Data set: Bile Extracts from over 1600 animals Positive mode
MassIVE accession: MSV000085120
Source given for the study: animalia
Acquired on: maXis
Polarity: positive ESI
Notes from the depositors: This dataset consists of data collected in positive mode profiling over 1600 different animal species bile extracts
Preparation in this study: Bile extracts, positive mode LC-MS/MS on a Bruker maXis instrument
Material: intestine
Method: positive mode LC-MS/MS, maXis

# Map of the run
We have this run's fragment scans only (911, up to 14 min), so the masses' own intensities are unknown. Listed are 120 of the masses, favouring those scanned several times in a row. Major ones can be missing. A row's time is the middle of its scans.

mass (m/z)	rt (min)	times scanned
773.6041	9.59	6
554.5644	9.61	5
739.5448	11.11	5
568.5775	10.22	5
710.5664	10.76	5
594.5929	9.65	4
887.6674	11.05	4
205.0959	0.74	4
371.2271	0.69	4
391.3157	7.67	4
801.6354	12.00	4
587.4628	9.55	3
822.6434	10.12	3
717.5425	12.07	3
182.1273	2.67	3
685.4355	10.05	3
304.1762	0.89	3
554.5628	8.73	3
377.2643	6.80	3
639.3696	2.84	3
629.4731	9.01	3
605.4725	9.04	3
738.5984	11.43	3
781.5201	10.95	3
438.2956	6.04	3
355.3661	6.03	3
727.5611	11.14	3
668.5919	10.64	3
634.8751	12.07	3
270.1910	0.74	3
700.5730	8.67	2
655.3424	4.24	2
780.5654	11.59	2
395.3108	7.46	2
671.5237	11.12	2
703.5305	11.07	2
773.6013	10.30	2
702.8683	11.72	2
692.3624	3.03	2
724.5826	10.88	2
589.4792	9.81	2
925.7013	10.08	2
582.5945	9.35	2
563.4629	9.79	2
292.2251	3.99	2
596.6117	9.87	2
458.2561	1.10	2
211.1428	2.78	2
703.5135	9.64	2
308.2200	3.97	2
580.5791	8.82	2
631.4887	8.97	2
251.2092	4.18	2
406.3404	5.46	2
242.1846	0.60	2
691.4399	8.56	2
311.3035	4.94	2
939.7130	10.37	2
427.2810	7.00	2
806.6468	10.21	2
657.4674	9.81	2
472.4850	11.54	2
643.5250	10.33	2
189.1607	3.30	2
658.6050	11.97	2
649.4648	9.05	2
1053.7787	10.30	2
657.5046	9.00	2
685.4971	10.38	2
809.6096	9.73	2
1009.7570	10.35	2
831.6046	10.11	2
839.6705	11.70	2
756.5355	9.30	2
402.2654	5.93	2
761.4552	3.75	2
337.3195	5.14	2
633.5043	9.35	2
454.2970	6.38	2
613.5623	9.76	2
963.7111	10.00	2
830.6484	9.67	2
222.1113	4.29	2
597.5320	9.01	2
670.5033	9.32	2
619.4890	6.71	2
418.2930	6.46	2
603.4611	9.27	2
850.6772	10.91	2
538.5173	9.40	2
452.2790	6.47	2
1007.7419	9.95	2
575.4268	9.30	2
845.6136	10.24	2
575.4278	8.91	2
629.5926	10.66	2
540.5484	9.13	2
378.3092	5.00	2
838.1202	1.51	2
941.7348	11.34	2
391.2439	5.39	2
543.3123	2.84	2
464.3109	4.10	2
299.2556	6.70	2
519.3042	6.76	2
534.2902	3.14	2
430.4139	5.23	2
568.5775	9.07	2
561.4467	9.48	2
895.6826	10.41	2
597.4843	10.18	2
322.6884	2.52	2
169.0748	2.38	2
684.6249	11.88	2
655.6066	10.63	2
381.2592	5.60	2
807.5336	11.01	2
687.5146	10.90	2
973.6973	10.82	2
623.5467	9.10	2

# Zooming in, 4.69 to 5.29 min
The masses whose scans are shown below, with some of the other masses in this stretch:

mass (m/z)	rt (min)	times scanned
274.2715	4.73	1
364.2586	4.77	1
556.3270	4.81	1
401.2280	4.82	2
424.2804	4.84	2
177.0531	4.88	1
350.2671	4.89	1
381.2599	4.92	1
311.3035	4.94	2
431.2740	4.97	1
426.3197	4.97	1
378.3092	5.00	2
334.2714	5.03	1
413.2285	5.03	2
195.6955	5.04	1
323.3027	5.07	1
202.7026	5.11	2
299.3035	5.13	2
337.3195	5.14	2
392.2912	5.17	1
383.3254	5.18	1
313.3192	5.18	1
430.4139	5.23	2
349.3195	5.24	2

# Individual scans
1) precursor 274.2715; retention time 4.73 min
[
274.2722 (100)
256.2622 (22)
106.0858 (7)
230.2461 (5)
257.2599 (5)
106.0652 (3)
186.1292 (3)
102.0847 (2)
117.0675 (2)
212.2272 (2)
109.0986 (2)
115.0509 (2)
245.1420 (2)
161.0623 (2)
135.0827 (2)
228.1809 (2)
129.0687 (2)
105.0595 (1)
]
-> Ion formula probably C16H36NO2+. (p = 0.56).
Annotated peaks: m/z 106.0858 C4H12NO2+ (C12H24 lost); m/z 230.2461 C14H32NO+ (C2H4O lost); m/z 256.2622 C16H34NO+ (H2O lost); m/z 274.2722 C16H36NO2+ (precursor)

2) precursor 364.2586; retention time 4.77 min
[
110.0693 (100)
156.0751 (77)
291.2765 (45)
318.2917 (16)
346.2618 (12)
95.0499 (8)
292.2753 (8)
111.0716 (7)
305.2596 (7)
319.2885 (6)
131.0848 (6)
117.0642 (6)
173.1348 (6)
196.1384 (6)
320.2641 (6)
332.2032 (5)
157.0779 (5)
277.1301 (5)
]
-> [M+H]+ of C20H33N3O3; a weak lead is His-C14:1, CCCCC=CCCCCCCCC(=O)NC(Cc1ncc[nH]1)C(=O)O or something close to it. (p = 0.59).
Annotated peaks: m/z 110.0693 C5H8N3+; m/z 117.0642 C4H9N2O2+; m/z 131.0848 C10H11+; m/z 156.0751 C6H10N3O2+
Structure candidates for C20H33N3O3 [M+H]+, most likely first: His-C14:1, CCCCC=CCCCCCCCC(=O)NC(Cc1ncc[nH]1)C(=O)O (0.22); something else (0.78)

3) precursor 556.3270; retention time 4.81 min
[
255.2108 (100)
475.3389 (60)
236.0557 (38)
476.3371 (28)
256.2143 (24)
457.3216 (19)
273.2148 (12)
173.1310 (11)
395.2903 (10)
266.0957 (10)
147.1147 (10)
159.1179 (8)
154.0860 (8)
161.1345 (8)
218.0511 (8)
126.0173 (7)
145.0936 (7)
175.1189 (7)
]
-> Composition C29H50NO7S+; not identified further. This scan alone may not settle the call. (p = 0.94).
Annotated peaks: m/z 126.0173 C5H4NO3+; m/z 147.1147 C11H15+; m/z 154.0860 C8H12NO2+; m/z 159.1179 C9H19S+; m/z 161.1345 C9H21S+; m/z 173.1310 C13H17+; m/z 236.0557 C8H14NO5S+; m/z 395.2903 C27H39O2+; m/z 475.3389 C29H47O5+ (H3NO2S lost)

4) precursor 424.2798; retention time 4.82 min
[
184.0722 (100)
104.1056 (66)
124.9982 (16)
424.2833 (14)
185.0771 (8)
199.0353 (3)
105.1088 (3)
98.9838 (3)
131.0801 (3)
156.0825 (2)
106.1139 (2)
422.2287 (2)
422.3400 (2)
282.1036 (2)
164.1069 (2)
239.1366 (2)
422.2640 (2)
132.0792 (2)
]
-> Tentatively the lipid LPC O-12:1 (C20H42NO6P, [M+H]+). (p = 0.52).
Annotated peaks: m/z 104.1056 C5H14NO+; m/z 124.9982 C2H6O4P+; m/z 184.0722 C5H15NO4P+; m/z 424.2833 C20H43NO6P+ (precursor)

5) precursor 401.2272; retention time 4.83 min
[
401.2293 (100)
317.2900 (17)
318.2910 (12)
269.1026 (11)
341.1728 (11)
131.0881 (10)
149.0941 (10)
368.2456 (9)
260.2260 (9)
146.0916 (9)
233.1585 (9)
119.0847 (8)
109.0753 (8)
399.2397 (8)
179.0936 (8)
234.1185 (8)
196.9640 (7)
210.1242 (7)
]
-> Ion formula probably C22H34NaO5+. This scan alone may not settle the call.

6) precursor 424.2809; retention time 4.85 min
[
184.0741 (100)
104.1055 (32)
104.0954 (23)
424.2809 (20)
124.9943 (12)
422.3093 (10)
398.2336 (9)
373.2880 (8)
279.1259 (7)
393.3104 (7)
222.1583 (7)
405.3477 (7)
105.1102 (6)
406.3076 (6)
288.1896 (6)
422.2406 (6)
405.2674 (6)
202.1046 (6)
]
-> Ion formula probably C20H43NO6P+.

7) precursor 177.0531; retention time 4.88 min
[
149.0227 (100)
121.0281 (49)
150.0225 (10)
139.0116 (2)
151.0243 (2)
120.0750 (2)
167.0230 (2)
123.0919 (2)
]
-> Composition C10H9O3+; not identified further. (p = 0.99). Likely class: Benzene and substituted derivatives.
Annotated peaks: m/z 121.0281 C7H5O2+ (C3H4O lost); m/z 149.0227 C8H5O3+ (C2H4 lost)

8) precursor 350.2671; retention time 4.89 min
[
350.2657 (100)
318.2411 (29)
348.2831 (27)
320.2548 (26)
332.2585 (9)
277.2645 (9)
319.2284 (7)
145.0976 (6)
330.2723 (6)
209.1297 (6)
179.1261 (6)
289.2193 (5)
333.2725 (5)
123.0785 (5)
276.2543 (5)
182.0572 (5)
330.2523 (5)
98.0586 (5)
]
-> Ion formula probably C21H36NO3+.

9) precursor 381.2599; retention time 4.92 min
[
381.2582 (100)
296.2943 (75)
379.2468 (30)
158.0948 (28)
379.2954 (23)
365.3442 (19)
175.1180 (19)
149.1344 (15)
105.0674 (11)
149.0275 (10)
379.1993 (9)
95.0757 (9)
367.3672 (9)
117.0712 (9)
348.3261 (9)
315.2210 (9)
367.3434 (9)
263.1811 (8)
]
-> Unknown.

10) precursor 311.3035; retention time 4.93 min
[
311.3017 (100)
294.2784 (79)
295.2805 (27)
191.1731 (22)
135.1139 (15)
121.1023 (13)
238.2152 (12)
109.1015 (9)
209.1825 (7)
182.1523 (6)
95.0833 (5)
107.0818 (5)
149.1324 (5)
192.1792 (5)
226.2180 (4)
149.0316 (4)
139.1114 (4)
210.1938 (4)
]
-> C19H39N2O+; most likely C19H38N2O as [M+H]+. No structure assigned. (p = 0.98).
Annotated peaks: m/z 109.1015 C8H13+; m/z 139.1114 C9H15O+ (C10H24N2 lost); m/z 149.1324 C11H17+; m/z 182.1523 C11H20NO+ (C8H19N lost); m/z 238.2152 C15H28NO+ (C4H11N lost); m/z 294.2784 C19H36NO+ (NH3 lost); m/z 311.3017 C19H39N2O+ (precursor)

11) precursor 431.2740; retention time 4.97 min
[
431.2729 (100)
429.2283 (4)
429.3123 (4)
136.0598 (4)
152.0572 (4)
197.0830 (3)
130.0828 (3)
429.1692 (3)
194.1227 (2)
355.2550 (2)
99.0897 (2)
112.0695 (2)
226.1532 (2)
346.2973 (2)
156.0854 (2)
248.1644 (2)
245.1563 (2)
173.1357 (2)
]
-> Composition C24H40NaO5+; not identified further. This scan alone may not settle the call.

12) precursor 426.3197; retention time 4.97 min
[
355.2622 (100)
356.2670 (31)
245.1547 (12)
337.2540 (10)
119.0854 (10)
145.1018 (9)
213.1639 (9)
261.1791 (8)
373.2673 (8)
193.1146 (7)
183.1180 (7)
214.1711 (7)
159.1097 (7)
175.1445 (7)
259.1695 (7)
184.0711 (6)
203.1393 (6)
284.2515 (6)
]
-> [M+NH4]+ of C24H40O5; a weak lead is cholic acid, CC(CCC(=O)O)C1CCC2C3C(O)CC4CC(O)CCC4(C)C3CC(O)C12C or something close to it. (p = 0.70). Likely class: Steroids and steroid derivatives.
Annotated peaks: m/z 119.0854 C9H11+; m/z 213.1639 C16H21+; m/z 355.2622 C24H35O2+
Structure candidates for C24H40O5 [M+NH4]+, most likely first: cholic acid, CC(CCC(=O)O)C1CCC2C3C(O)CC4CC(O)CCC4(C)C3CC(O)C12C (0.28); Muricholic acid, CC(CCC(=O)O)C1CCC2C3C(O)C(O)C4CC(O)CCC4(C)C3CCC12C (0.15); 1,3,12-Trihydroxycholan-24-oic acid, CC(CCC(=O)O)C1CCC2C3CCC4CC(O)CC(O)C4(C)C3CC(O)C12C (0.05); something else (0.52)

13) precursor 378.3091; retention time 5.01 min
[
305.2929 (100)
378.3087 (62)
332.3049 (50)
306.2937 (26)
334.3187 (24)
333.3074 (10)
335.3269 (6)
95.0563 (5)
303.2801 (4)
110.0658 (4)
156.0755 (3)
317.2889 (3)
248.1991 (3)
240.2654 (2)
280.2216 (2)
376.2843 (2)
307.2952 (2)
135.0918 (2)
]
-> C22H40N3O2+; most likely C22H39N3O2 as [M+H]+. No structure assigned. (p = 0.96). Likely class: Carboxylic acids and derivatives.
Annotated peaks: m/z 305.2929 C20H37N2+ (C2H3NO2 lost); m/z 332.3049 C21H38N3+ (CH2O2 lost); m/z 334.3187 C21H40N3+ (CO2 lost); m/z 378.3087 C22H40N3O2+ (precursor)
Structure candidates for C22H39N3O2 [M+H]+, most likely first: CCCCCCCCCCCCCCCC1NC(C(=O)O)Cc2[nH]cnc21 (in silico) (0.19); something else (0.81)

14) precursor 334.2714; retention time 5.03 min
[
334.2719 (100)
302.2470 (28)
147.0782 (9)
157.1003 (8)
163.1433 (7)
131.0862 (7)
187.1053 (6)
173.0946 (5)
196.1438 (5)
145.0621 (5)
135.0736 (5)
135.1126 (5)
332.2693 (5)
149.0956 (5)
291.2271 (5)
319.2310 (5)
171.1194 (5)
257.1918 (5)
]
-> Ion formula probably C21H36NO2+.

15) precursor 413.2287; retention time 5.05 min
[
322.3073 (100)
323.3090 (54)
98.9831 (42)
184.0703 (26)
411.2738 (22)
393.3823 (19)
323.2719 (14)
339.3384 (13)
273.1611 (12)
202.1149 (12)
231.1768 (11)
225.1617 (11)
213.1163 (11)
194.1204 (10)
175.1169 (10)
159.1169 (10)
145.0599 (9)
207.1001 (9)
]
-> Low-mass fragments fit 159.1169 C12H15+.

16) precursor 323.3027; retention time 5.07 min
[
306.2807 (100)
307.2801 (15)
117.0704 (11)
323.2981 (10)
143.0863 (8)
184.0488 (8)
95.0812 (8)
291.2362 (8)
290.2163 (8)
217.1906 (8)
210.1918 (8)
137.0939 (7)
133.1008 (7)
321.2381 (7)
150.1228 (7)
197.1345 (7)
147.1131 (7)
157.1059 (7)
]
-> Ion formula probably C20H39N2O+.

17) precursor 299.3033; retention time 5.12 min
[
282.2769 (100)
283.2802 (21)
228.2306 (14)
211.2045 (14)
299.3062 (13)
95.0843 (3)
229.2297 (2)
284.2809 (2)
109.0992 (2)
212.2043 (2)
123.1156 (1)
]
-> [M+H]+ of C18H38N2O; a weak lead is N-(2-aminoethyl)hexadecanamide, CCCCCCCCCCCCCCCC(=O)NCCN or something close to it. (p = 0.57).
Annotated peaks: m/z 211.2045 C14H27O+ (C4H12N2 lost); m/z 228.2306 C14H30NO+ (C4H9N lost); m/z 282.2769 C18H36NO+ (NH3 lost); m/z 299.3062 C18H39N2O+ (precursor)

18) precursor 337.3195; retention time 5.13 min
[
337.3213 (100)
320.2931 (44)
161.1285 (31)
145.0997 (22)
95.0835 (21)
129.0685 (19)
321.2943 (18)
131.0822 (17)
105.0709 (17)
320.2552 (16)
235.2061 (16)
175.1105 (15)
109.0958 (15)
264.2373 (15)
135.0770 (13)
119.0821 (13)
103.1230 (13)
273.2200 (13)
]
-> Likely the lipid FA 17:2 amide of putrescine (C21H40N2O, [M+H]+).

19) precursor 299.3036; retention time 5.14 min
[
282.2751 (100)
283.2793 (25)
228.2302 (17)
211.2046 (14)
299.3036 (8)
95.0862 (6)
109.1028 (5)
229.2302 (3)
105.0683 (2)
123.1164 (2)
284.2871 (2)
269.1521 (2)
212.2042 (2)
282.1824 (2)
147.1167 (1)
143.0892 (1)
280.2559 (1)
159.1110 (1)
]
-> [M+H]+ of C18H38N2O; a weak lead is N-(2-aminoethyl)hexadecanamide, CCCCCCCCCCCCCCCC(=O)NCCN or something close to it. (p = 0.56).
Annotated peaks: m/z 211.2046 C14H27O+ (C4H12N2 lost); m/z 228.2302 C14H30NO+ (C4H9N lost); m/z 282.2751 C18H36NO+ (NH3 lost); m/z 299.3036 C18H39N2O+ (precursor)

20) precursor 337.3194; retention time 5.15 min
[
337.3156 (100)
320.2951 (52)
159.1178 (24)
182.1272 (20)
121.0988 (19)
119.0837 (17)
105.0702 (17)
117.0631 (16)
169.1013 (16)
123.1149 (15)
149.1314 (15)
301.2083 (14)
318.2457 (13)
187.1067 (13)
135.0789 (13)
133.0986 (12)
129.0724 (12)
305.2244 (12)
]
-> Low-mass fragments fit 149.1314 C11H17+, 105.0702 C8H9+.

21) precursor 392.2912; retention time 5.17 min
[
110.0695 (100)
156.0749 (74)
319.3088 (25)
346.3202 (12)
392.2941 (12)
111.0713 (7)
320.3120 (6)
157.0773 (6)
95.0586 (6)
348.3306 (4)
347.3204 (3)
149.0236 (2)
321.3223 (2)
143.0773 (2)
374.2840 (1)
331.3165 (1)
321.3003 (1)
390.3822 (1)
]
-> Ranked ion formulas (unconfirmed): C22H38N3O3+, score 0.15. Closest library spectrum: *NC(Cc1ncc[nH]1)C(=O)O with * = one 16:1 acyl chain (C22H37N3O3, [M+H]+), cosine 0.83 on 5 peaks; too weak to name it.

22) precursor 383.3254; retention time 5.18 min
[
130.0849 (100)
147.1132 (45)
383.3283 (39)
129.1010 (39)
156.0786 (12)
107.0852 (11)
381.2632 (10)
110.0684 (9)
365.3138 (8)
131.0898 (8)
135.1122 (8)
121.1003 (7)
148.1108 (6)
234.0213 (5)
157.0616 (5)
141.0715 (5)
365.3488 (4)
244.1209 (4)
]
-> C22H43N2O3+; most likely C22H42N2O3 as [M+H]+. No structure assigned. (p = 0.89). Likely class: Carboxylic acids and derivatives.
Annotated peaks: m/z 107.0852 C8H11+; m/z 121.1003 C9H13+; m/z 129.1010 C6H13N2O+; m/z 130.0849 C6H12NO2+; m/z 135.1122 C5H15N2O2+; m/z 148.1108 C10H14N+; m/z 156.0786 C11H10N+; m/z 365.3138 C22H41N2O2+ (H2O lost); m/z 383.3283 C22H43N2O3+ (precursor)

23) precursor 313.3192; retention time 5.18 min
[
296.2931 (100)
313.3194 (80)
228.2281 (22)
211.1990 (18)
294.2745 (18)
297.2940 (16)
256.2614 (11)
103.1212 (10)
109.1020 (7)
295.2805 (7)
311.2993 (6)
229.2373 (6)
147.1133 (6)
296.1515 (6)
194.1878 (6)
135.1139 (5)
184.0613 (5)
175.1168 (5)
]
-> C19H41N2O+; most likely C19H40N2O as [M+H]+. No structure assigned. (p = 0.98). Likely class: Fatty Acyls.
Annotated peaks: m/z 103.1212 C5H15N2+; m/z 256.2614 C16H34NO+ (C3H7N lost); m/z 296.2931 C19H38NO+ (NH3 lost); m/z 313.3194 C19H41N2O+ (precursor)
Structure candidates for C19H40N2O [M+H]+, most likely first: N-(3-aminopropyl)hexadecanamide, CCCCCCCCCCCCCCCC(=O)NCCCN (0.10); something else (0.90)

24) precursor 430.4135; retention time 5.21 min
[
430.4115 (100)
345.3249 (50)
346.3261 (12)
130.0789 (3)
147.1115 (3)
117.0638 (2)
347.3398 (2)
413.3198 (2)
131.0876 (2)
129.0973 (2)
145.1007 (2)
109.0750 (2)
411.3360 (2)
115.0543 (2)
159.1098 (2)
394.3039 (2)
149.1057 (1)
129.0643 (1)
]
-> Ranked ion formulas (unconfirmed): C28H52N3+, score 0.17.

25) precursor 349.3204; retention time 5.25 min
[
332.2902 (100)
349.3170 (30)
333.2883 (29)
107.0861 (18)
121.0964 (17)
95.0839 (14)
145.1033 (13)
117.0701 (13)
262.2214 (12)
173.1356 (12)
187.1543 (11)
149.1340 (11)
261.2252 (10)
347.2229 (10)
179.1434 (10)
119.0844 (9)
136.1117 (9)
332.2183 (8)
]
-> Likely the lipid FA 18:3 amide of putrescine (C22H40N2O, [M+H]+). (p = 0.76).
Annotated peaks: m/z 95.0839 C7H11+; m/z 107.0861 C8H11+; m/z 117.0701 C9H9+; m/z 119.0844 C9H11+; m/z 136.1117 C9H14N+; m/z 332.2902 C22H38NO+ (NH3 lost); m/z 333.2883 C21H37N2O+ (CH4 lost); m/z 349.3170 C22H41N2O+ (precursor)

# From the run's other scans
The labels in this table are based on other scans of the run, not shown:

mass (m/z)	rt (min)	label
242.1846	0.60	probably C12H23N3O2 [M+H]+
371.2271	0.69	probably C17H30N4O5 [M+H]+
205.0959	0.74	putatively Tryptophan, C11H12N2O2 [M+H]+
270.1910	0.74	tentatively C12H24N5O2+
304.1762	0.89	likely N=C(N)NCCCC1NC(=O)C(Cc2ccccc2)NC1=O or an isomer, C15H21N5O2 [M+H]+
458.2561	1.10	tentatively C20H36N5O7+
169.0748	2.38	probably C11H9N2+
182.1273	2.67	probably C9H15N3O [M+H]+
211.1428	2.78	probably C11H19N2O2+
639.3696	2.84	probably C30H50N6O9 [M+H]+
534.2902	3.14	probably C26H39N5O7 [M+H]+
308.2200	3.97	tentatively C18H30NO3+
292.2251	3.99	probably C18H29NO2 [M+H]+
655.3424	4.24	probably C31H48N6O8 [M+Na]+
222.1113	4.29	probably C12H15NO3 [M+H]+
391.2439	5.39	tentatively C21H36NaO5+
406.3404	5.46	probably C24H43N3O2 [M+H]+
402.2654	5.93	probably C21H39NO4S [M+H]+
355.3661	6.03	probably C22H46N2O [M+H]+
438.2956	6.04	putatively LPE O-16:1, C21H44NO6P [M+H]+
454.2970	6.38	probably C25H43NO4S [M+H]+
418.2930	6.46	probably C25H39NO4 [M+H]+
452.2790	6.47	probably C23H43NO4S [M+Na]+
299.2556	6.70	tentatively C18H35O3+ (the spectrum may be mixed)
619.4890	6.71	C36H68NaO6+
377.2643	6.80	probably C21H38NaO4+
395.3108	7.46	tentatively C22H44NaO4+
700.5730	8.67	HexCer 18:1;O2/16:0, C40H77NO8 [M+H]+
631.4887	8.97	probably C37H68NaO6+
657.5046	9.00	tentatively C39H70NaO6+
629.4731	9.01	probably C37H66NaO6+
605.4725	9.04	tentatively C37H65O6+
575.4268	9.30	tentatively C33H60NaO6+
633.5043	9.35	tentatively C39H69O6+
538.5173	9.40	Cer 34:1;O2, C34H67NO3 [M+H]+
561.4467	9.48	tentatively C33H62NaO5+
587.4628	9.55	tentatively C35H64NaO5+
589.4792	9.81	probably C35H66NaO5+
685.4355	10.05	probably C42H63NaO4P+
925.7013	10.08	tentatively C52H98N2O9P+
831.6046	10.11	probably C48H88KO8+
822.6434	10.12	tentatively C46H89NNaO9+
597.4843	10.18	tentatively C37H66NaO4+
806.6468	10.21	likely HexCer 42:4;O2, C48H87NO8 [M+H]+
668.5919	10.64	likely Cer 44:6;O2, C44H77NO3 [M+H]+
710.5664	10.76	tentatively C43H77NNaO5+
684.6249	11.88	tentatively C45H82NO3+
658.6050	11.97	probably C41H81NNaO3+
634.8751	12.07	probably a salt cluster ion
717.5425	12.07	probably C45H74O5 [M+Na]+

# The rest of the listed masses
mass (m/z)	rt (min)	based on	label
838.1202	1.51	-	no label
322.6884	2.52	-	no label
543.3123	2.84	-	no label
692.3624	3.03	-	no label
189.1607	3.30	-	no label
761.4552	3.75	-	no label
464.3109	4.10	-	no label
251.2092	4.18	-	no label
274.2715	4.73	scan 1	tentatively C16H36NO2+
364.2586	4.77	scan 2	tentatively His-C14:1 or an isomer, C20H33N3O3 [M+H]+
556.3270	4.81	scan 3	probably C29H50NO7S+
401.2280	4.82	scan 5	tentatively C22H34NaO5+
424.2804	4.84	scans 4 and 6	tentatively LPC O-12:1, C20H42NO6P [M+H]+
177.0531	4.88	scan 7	C10H9O3+
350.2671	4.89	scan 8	tentatively C21H36NO3+
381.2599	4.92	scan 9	no label
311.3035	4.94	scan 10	probably C19H38N2O [M+H]+
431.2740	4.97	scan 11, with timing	probably [M+Na]+ of the molecule that gives 426.3197 (tentatively cholic acid or an isomer)
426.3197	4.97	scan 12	tentatively cholic acid or an isomer, C24H40O5 [M+NH4]+
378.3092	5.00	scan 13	probably C22H39N3O2 [M+H]+
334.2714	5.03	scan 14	tentatively C21H36NO2+
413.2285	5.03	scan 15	no label
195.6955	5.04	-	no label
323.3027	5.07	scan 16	tentatively C20H39N2O+
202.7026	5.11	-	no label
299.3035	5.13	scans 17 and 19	tentatively N-(2-aminoethyl)hexadecanamide or an isomer, C18H38N2O [M+H]+, usually a lab contaminant
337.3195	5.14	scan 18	likely FA 17:2 amide of putrescine, C21H40N2O [M+H]+
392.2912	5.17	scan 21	no label
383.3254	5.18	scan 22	probably C22H42N2O3 [M+H]+
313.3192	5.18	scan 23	probably C19H40N2O [M+H]+
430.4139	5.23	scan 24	no label
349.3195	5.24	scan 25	likely FA 18:3 amide of putrescine, C22H40N2O [M+H]+
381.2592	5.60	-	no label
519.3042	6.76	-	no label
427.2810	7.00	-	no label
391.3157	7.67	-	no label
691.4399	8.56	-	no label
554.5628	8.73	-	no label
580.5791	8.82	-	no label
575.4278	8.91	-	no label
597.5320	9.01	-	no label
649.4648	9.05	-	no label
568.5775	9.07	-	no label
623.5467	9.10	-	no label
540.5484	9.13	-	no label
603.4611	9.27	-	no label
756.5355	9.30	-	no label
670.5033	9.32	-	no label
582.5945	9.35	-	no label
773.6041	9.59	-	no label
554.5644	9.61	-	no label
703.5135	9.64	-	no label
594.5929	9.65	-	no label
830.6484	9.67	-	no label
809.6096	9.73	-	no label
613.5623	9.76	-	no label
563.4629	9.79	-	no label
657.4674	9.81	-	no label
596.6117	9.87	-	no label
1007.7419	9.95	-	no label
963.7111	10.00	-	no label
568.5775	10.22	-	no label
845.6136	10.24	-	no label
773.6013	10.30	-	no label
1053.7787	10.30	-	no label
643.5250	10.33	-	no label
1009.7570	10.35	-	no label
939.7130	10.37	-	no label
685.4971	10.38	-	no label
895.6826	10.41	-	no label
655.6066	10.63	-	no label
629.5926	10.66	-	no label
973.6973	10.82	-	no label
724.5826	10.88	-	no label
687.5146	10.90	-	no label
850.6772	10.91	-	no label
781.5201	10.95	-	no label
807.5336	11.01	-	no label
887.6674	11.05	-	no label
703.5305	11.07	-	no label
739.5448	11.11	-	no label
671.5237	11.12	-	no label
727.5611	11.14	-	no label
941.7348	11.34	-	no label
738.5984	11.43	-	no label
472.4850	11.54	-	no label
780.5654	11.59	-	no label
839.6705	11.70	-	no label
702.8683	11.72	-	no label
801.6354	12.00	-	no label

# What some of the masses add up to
- At 4.97 min, 2 masses probably come from one molecule, tentatively cholic acid or an isomer (C24H40O5): 426.3197 [M+NH4]+ and 431.2740 [M+Na]+.